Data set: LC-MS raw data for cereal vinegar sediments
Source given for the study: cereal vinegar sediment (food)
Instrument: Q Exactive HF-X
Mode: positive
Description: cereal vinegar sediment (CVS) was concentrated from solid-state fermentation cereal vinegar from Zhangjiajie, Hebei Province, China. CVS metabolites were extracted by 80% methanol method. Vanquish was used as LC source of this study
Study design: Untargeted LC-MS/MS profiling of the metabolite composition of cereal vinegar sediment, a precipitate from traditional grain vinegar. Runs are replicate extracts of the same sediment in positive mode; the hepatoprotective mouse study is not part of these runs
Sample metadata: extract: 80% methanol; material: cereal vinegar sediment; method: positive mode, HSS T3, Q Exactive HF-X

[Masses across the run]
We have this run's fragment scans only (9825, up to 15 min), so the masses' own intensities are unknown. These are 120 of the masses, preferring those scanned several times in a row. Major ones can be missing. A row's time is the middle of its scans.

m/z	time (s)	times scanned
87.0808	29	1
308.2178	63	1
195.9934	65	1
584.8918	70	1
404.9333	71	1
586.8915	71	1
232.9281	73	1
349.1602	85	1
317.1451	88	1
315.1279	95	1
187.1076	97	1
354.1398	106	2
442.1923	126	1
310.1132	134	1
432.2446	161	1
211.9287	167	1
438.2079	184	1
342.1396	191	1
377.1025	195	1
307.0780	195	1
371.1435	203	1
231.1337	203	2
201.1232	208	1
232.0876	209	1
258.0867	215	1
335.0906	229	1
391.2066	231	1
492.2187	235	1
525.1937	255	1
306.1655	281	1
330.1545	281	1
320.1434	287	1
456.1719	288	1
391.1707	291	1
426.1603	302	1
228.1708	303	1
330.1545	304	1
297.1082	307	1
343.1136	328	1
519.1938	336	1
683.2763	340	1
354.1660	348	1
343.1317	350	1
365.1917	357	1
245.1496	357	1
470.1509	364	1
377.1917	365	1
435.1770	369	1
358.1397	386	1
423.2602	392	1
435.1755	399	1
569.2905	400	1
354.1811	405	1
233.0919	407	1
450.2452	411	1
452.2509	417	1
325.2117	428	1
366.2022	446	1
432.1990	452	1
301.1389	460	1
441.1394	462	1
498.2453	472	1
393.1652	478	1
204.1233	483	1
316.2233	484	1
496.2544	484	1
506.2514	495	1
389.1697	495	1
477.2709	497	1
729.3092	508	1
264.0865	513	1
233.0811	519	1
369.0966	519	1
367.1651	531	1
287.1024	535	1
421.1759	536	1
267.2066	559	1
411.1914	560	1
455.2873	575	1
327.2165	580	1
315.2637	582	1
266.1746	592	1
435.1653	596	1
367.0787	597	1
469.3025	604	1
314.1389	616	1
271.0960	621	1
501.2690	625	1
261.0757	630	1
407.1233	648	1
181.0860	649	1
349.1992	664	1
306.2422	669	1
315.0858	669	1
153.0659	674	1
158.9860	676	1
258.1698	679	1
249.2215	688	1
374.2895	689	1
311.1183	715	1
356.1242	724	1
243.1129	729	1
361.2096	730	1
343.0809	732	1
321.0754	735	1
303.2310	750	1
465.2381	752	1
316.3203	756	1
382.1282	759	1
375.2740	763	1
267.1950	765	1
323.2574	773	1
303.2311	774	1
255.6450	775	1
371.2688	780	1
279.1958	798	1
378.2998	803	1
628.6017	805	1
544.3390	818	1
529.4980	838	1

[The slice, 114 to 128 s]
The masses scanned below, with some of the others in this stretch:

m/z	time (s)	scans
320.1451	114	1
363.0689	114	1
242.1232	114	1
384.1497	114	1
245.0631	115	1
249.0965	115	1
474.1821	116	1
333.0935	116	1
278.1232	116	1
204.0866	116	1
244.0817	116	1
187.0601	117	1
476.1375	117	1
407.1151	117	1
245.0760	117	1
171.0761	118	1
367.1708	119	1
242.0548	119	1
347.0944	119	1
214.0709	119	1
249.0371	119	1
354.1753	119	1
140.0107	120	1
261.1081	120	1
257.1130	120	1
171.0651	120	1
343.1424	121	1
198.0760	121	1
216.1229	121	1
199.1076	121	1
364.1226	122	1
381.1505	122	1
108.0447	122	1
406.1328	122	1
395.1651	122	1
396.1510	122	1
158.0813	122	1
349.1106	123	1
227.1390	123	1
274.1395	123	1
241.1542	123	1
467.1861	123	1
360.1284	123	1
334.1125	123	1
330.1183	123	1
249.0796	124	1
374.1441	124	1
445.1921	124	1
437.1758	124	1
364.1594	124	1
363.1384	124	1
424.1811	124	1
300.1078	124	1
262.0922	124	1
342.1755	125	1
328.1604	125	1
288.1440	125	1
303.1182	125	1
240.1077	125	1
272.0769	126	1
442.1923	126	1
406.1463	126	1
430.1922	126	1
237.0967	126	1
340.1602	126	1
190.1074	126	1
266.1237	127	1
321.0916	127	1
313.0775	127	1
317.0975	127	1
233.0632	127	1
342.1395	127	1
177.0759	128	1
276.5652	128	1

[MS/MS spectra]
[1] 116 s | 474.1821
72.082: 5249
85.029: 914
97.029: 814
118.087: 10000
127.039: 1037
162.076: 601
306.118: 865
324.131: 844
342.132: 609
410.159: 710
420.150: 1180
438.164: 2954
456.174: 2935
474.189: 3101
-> Mass differences fit H2O to 456.174, 2 H2O to 438.164. Small ions: 118.087 C5H12NO2+, 97.029 C5H5O2+, 85.029 C4H5O2+, 72.082 C4H10N+.

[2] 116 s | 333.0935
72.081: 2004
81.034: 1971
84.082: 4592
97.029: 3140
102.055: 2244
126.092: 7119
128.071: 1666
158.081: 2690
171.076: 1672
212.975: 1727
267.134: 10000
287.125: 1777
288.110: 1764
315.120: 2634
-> Formula candidates: C13H21N2O4S2+ 0.36. Small ions: 128.071 C6H10NO2+, 126.092 C7H12NO+, 102.055 C4H8NO2+, 97.029 C5H5O2+, 84.082 C5H10N+, 81.034 C5H5O+, 72.081 C4H10N+. Commonly read as 84.082 (lysine or pipecolate immonium), though other structures fit.

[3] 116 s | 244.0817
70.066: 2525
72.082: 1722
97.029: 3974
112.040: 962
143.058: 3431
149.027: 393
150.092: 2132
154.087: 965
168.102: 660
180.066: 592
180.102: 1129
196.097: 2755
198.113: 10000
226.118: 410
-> Best ion formula, uncertain: C10H14NO6+. Another ion of the same compound would help confirm this.

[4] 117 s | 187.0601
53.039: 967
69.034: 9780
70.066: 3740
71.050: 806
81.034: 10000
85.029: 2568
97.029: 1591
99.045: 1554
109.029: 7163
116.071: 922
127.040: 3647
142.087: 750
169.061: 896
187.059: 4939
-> Mass differences fit C2H4O2 to 127.040. Small ions: 127.040 C6H7O3+, 109.029 C6H5O2+, 99.045 C5H7O2+, 97.029 C5H5O2+, 85.029 C4H5O2+, 81.034 C5H5O+, 71.050 C4H7O+, 69.034 C4H5O+, 53.039 C4H5+.

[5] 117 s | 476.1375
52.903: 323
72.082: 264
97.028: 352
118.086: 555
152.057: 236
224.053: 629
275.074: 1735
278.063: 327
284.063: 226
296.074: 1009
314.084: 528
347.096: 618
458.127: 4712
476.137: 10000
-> Mass differences fit C5H7NO3 to 347.096. Small ions: 118.086 C5H12NO2+, 72.082 C4H10N+.

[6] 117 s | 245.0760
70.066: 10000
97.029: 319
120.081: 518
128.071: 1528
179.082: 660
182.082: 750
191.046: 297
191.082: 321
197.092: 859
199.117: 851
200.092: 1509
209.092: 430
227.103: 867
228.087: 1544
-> Formula candidates: C9H13N2O6+ 0.09. Small ions: 128.071 C6H10NO2+, 120.081 C8H10N+, 70.066 C4H8N+. Commonly read as 70.066 (proline immonium), though other structures fit.

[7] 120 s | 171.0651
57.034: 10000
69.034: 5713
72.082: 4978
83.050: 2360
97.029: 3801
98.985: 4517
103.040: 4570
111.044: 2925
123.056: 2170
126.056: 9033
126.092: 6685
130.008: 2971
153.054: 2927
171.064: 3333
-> The ion is C8H11O4+.

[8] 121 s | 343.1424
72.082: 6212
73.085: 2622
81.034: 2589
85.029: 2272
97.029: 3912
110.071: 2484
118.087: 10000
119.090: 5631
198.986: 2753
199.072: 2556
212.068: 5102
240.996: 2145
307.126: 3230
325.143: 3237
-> Small ions: 118.087 C5H12NO2+, 110.071 C5H8N3+, 97.029 C5H5O2+, 85.029 C4H5O2+, 81.034 C5H5O+, 72.082 C4H10N+. Commonly read as 110.071 (histidine immonium), though other structures fit.

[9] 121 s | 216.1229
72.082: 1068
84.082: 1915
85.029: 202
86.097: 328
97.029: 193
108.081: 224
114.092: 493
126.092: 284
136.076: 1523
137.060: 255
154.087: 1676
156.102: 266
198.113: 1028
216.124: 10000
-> The ion is C10H18NO4+. Estimated probability 1.00.
Peak assignments:
  72.082: C4H10N+ (C6H8O4 lost)
  84.082: C5H10N+ (C5H8O4 lost)
  85.029: C4H5O2+ (C6H13NO2 lost)
  86.097: C5H12N+ (C5H6O4 lost)
  97.029: C5H5O2+ (C5H13NO2 lost)
  108.081: C7H10N+ (C3H8O4 lost)
  114.092: C6H12NO+ (C4H6O3 lost)
  126.092: C7H12NO+ (C3H6O3 lost)
  136.076: C8H10NO+
  137.060: C8H9O2+
  154.087: C8H12NO2+ (C2H6O2 lost)
  156.102: C8H14NO2+ (C2H4O2 lost)
  198.113: C10H16NO3+ (H2O lost)
  216.124: precursor

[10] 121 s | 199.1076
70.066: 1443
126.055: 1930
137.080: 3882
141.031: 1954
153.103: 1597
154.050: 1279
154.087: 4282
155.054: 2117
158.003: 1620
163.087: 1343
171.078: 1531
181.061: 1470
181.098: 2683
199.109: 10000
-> The ion is C9H15N2O3+. Estimated probability 0.99.
Peak assignments:
  70.066: C4H8N+ (C5H7NO3 lost)
  126.055: C6H8NO2+ (C3H7NO lost)
  141.031: C5H5N2O3+ (C4H10 lost)
  153.103: C8H13N2O+ (CH2O2 lost)
  154.050: C7H8NO3+ (C2H7N lost)
  154.087: C8H12NO2+ (CH3NO lost)
  163.087: C9H11N2O+ (2 H2O lost)
  171.078: C7H11N2O3+ (C2H4 lost)
  181.098: C9H13N2O2+ (H2O lost)
  199.109: precursor

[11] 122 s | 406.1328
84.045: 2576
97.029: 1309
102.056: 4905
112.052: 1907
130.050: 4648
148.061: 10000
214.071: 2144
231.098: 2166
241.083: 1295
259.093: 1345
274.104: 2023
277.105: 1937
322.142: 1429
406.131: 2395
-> Small ions: 130.050 C5H8NO3+, 102.056 C4H8NO2+, 97.029 C5H5O2+, 84.045 C4H6NO+. Commonly read as 84.045 (glutamate or glutamine fragment), though other structures fit.

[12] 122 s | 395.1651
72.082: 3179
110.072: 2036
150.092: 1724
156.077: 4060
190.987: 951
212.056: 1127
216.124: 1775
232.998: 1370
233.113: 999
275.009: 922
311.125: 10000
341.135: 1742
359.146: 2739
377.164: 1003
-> Likely formula C15H26N2O10 ([M+H]+, ion C15H27N2O10+). Estimated probability 0.89.
Peak assignments:
  72.082: C4H10N+
  150.092: C9H12NO+
  212.056: C9H10NO5+
  216.124: C10H18NO4+ (C5H9NO6 lost)
  311.125: C14H19N2O6+
  341.135: C15H21N2O7+ (3 H2O lost)
  359.146: C15H23N2O8+ (2 H2O lost)
Possible structures for C15H26N2O10 [M+H]+ (probability):
  0.14 CC(C)C(NCC1(O)OCC(O)C(O)C1O)C(=O)NC(CC(=O)O)C(=O)O
  0.86 other

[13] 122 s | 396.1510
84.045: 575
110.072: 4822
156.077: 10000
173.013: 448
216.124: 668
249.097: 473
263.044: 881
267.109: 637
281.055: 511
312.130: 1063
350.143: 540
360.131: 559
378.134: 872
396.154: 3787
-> [M+H-H2O]+ of C16H23N5O8; a weak lead is NC(CCC(=O)O)C(=O)NC(CCC(=O)O)C(=O)NC(Cc1cnc[nH]1)C(=O)O or something close to it. Estimated probability 0.51. Class: Polypeptides. A better scan would help confirm this.
Peak assignments:
  84.045: C4H6NO+
  110.072: C5H8N3+
  156.077: C6H10N3O2+
  249.097: C10H17O7+ (C6H5N5 lost)
  360.131: C16H18N5O5+ (2 H2O lost)
  396.154: precursor
Possible structures (probability):
  0.25 NC(CCC(=O)O)C(=O)NC(CCC(=O)O)C(=O)NC(Cc1cnc[nH]1)C(=O)O as [M+H-H2O]+
  0.07 O=C(O)CCC(NC(=O)C1CCC(=O)N1)C(=O)NC(Cc1cnc[nH]1)C(=O)O as [M+H]+ (in silico)
  0.68 other

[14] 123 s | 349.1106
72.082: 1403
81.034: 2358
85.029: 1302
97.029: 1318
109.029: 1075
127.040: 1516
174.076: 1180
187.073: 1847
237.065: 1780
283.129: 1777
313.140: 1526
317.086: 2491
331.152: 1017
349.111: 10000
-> Mass differences fit CH4O to 317.086. Small ions: 127.040 C6H7O3+, 97.029 C5H5O2+, 85.029 C4H5O2+, 81.034 C5H5O+.

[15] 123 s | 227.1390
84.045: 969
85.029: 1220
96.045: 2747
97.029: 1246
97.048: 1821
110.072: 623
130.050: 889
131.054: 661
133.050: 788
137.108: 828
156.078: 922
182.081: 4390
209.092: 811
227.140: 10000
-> Best ion formula, uncertain: C11H19N2O3+.

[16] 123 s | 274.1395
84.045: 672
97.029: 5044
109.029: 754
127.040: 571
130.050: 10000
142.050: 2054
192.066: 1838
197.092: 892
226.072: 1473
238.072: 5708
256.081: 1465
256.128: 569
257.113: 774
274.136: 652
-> Best ion formula, uncertain: C11H20N3O5+. Another ion of the same compound would help confirm this. Estimated probability 0.87.
Peak assignments:
  84.045: C4H6NO+ (C7H14N2O4 lost)
  97.029: C5H5O2+ (C6H15N3O3 lost)
  109.029: C6H5O2+ (C5H15N3O3 lost)
  127.040: C6H7O3+ (C5H13N3O2 lost)
  130.050: C5H8NO3+ (C6H12N2O2 lost)
  142.050: C6H8NO3+ (C5H12N2O2 lost)
  192.066: C10H10NO3+
  197.092: C9H13N2O3+ (C2H7NO2 lost)

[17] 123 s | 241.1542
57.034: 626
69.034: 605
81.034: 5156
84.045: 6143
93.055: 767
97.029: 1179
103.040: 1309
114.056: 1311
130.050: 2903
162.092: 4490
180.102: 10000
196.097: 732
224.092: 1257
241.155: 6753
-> The ion is C12H21N2O3+. Estimated probability 0.98.
Peak assignments:
  57.034: C3H5O+ (C9H16N2O2 lost)
  69.034: C4H5O+ (C8H16N2O2 lost)
  81.034: C5H5O+ (C7H16N2O2 lost)
  84.045: C4H6NO+ (C8H15NO2 lost)
  93.055: C3H9O3+ (C9H12N2 lost)
  97.029: C5H5O2+ (C7H16N2O lost)
  103.040: C4H7O3+ (C8H14N2 lost)
  114.056: C5H8NO2+ (C7H13NO lost)
  130.050: C5H8NO3+ (C7H13N lost)
  162.092: C10H12NO+
  180.102: C10H14NO2+ (C2H7NO lost)
  196.097: C10H14NO3+ (C2H7N lost)
  241.155: precursor

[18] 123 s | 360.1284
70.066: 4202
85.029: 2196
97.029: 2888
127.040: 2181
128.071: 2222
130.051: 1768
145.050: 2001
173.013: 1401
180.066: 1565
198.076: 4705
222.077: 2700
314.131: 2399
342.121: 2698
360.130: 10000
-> Mass differences fit C6H10O5 to 198.076, C6H12O6 to 180.066. Small ions: 130.051 C5H8NO3+, 128.071 C6H10NO2+, 127.040 C6H7O3+, 97.029 C5H5O2+, 85.029 C4H5O2+, 70.066 C4H8N+. Commonly read as 70.066 (proline immonium), though other structures fit.

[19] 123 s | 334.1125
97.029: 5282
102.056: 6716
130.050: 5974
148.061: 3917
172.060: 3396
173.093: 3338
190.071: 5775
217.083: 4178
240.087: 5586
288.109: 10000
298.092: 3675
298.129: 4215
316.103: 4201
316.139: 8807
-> Mass differences fit H2O to 316.103, 2 H2O to 298.092, CH2O2 to 288.109, C6H10O5 to 172.060. Small ions: 173.093 C7H13N2O3+, 130.050 C5H8NO3+, 102.056 C4H8NO2+, 97.029 C5H5O2+.

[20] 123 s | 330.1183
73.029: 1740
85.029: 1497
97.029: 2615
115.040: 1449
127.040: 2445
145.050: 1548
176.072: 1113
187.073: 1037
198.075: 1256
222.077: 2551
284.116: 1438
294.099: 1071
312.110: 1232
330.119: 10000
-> Likely formula C14H19NO8 ([M+H]+, ion C14H20NO8+). Estimated probability 0.88.
Peak assignments:
  73.029: C3H5O2+
  85.029: C4H5O2+
  97.029: C5H5O2+
  115.040: C5H7O3+
  127.040: C6H7O3+
  145.050: C6H9O4+ (C8H11NO4 lost)
  176.072: C10H10NO2+ (C4H10O6 lost)
  222.077: C11H12NO4+ (C3H8O4 lost)
  294.099: C14H16NO6+ (2 H2O lost)
  312.110: C14H18NO7+ (H2O lost)
  330.119: precursor

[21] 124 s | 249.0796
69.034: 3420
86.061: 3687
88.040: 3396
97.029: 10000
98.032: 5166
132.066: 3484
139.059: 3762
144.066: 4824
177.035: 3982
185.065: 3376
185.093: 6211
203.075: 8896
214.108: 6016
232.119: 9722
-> Mass differences fit CH2O2 to 203.075, CH2O2 + H2O to 185.065. Small ions: 97.029 C5H5O2+, 69.034 C4H5O+.

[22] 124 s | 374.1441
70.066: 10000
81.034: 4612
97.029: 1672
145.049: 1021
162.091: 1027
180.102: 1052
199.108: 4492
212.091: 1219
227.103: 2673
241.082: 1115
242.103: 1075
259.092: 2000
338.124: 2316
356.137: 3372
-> Mass differences fit 2 H2O to 338.124, C5H8O4 to 242.103, C6H10O5 to 212.091. Small ions: 97.029 C5H5O2+, 81.034 C5H5O+, 70.066 C4H8N+. Commonly read as 70.066 (proline immonium), though other structures fit.

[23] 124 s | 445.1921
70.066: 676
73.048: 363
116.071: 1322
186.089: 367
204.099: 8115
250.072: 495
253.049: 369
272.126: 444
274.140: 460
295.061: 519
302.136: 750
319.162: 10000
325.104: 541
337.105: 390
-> Likely formula C18H28N4O9 ([M+H]+, ion C18H29N4O9+). Estimated probability 0.75.
Peak assignments:
  70.066: C4H8N+
  116.071: C5H10NO2+
  204.099: C7H14N3O4+
  250.072: C12H12NO5+ (C6H17N3O4 lost)
  272.126: C11H18N3O5+ (C7H11NO4 lost)
  274.140: C11H20N3O5+ (C7H9NO4 lost)
  302.136: C12H20N3O6+ (C6H9NO3 lost)
  319.162: C12H23N4O6+ (C6H6O3 lost)
  325.104: C14H17N2O7+ (C4H12N2O2 lost)

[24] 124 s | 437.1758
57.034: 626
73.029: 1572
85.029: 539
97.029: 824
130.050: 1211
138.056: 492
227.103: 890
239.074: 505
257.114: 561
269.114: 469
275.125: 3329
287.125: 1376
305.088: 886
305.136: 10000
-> Likely formula C17H28N2O11 ([M+H]+, ion C17H29N2O11+). Estimated probability 0.72.
Peak assignments:
  57.034: C3H5O+
  73.029: C3H5O2+
  85.029: C4H5O2+
  97.029: C5H5O2+
  130.050: C5H8NO3+
  138.056: C7H8NO2+
  227.103: C10H15N2O4+
  257.114: C11H17N2O5+ (C6H12O6 lost)
  269.114: C12H17N2O5+ (C5H12O6 lost)
  275.125: C11H19N2O6+ (C6H10O5 lost)
  287.125: C12H19N2O6+ (C5H10O5 lost)
  305.088: C12H17O9+ (C5H12N2O2 lost)
  305.136: C12H21N2O7+ (C5H8O4 lost)

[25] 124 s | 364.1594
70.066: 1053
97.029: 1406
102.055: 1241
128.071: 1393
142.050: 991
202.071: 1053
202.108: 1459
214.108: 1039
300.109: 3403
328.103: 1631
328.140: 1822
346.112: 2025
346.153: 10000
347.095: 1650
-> Mass differences fit 2 H2O to 328.140, C6H10O5 to 202.108. Small ions: 142.050 C6H8NO3+, 128.071 C6H10NO2+, 102.055 C4H8NO2+, 97.029 C5H5O2+, 70.066 C4H8N+.

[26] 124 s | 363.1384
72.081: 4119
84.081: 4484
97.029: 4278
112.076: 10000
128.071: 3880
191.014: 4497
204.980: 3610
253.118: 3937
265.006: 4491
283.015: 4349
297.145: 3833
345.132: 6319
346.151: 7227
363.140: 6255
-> Small ions: 112.076 C6H10NO+, 97.029 C5H5O2+, 84.081 C5H10N+, 72.081 C4H10N+. Commonly read as 84.081 (lysine or pipecolate immonium), though other structures fit.

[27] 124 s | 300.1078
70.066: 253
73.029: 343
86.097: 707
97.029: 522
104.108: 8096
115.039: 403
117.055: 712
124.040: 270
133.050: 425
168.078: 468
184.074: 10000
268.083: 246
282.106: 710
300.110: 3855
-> Formula candidates: C13H18NO7+ 0.87. If C13H18NO7+: peaks explained: 133.050 C5H9O4+, 117.055 C5H9O3+, 115.039 C5H7O3+, 104.108 C5H14NO+, 97.029 C5H5O2+, 86.097 C5H12N+.

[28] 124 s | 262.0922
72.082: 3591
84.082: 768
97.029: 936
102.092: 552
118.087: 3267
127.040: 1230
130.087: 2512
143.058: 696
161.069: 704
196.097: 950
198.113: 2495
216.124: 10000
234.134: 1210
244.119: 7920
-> Best ion formula, uncertain: C10H16NO7+. The call may need more than this one scan. Much of the strong signal is not assigned to this ion.

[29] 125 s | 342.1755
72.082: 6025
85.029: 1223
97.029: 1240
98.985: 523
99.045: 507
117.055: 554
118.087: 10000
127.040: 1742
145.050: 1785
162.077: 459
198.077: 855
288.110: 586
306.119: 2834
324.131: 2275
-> Formula candidates: C13H28NO9+ 0.58. If C13H28NO9+: peaks explained: 162.077 C6H12NO4+, 145.050 C6H9O4+, 127.040 C6H7O3+, 117.055 C5H9O3+, 99.045 C5H7O2+, 97.029 C5H5O2+, 85.029 C4H5O2+.

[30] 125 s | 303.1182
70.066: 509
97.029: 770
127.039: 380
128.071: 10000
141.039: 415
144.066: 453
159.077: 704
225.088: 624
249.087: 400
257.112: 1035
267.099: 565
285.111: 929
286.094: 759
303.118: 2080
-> The ion is C12H19N2O7+. Estimated probability 1.00. Class: Carboxylic acids and derivatives.
Peak assignments:
  70.066: C4H8N+
  97.029: C5H5O2+
  128.071: C6H10NO2+ (C6H9NO5 lost)
  144.066: C6H10NO3+ (C6H9NO4 lost)
  159.077: C6H11N2O3+ (C6H8O4 lost)
  225.088: C10H13N2O4+ (C2H6O3 lost)
  249.087: C12H13N2O4+ (3 H2O lost)
  267.099: C12H15N2O5+ (2 H2O lost)
  285.111: C12H17N2O6+ (H2O lost)
  286.094: C12H16NO7+ (NH3 lost)
  303.118: precursor

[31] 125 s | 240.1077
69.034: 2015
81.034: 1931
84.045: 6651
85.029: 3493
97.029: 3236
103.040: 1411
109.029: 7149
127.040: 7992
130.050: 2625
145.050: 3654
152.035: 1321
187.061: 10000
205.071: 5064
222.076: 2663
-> The ion is C8H18NO7+. Estimated probability 1.00.
Peak assignments:
  69.034: C4H5O+
  81.034: C5H5O+
  85.029: C4H5O2+
  97.029: C5H5O2+
  103.040: C4H7O3+ (C4H11NO4 lost)
  109.029: C6H5O2+
  127.040: C6H7O3+
  145.050: C6H9O4+
  152.035: C7H6NO3+
  187.061: C8H11O5+ (2 H2O + NH3 lost)
  205.071: C8H13O6+ (H2O + NH3 lost)

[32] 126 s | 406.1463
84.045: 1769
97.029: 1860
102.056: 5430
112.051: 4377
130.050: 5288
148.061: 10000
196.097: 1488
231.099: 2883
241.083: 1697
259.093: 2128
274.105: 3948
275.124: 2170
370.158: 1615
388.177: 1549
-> Formula candidates: C15H24N3O10+ 0.17. Mass differences fit C5H8O4 to 274.105. Small ions: 130.050 C5H8NO3+, 112.051 C4H6N3O+, 102.056 C4H8NO2+, 97.029 C5H5O2+, 84.045 C4H6NO+. Commonly read as 84.045 (glutamate or glutamine fragment), though other structures fit.

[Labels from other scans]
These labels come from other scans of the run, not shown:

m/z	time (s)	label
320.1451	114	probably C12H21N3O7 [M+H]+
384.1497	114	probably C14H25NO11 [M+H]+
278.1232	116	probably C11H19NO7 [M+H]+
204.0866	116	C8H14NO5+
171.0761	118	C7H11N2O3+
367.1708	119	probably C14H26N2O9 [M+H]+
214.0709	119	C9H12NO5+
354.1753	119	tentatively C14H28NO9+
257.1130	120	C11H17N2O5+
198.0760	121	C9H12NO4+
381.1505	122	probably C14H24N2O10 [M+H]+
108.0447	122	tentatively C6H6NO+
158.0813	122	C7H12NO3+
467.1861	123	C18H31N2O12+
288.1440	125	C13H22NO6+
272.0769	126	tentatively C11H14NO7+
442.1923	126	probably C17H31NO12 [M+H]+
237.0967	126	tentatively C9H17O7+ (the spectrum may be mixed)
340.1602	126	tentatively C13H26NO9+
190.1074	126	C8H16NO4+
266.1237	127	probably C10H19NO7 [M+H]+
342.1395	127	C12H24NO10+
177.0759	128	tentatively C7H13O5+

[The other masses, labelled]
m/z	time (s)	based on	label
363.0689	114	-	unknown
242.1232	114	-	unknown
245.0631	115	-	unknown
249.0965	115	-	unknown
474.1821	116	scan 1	unknown
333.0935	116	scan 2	unknown
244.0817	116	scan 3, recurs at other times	tentatively C10H14NO6+ (perhaps background, or a peak's tail)
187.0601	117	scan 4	unknown
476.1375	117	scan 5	unknown
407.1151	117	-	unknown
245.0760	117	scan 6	unknown
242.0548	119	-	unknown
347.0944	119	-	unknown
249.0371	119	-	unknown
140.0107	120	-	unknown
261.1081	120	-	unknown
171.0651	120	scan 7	probably C8H11O4+
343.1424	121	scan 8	unknown
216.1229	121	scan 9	C10H18NO4+
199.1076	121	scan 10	C9H15N2O3+
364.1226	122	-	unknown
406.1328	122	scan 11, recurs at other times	unknown (perhaps background, or a peak's tail)
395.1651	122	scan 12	probably C15H26N2O10 [M+H]+
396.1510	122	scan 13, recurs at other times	tentatively NC(CCC(=O)O)C(=O)NC(CCC(=O)O)C(=O)NC(Cc1cnc[nH]1)C(=O)O or an isomer, C16H23N5O8 [M+H-H2O]+ (perhaps background, or a peak's tail)
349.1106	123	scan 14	unknown
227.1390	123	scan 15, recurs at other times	tentatively C11H19N2O3+ (perhaps background, or a peak's tail)
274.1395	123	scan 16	tentatively C11H20N3O5+
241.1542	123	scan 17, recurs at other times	C12H21N2O3+ (perhaps background, or a peak's tail)
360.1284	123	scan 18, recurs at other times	unknown (perhaps background, or a peak's tail)
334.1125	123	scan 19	unknown
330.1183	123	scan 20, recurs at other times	probably C14H19NO8 [M+H]+ (perhaps background, or a peak's tail)
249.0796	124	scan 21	unknown
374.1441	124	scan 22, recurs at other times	unknown (perhaps background, or a peak's tail)
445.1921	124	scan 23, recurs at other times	probably C18H28N4O9 [M+H]+ (perhaps background, or a peak's tail)
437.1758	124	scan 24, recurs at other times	probably C17H28N2O11 [M+H]+ (perhaps background, or a peak's tail)
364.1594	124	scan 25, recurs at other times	unknown (perhaps background, or a peak's tail)
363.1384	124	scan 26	unknown
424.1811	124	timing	probably [M+H-H2O]+ of the molecule that gives 442.1923 (C17H31NO12)
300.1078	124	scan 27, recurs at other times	unknown (perhaps background, or a peak's tail)
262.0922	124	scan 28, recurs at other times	tentatively C10H16NO7+ (the spectrum may be mixed) (perhaps background, or a peak's tail)
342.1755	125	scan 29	unknown
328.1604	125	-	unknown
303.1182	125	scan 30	C12H19N2O7+
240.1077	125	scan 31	C8H18NO7+
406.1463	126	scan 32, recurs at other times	unknown (perhaps background, or a peak's tail)
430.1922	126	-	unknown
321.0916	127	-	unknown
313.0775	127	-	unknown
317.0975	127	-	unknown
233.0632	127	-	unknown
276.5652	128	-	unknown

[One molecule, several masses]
- At 126 s, 2 masses probably come from one molecule, C17H31NO12: 442.1923 [M+H]+ and 424.1811 [M+H-H2O]+.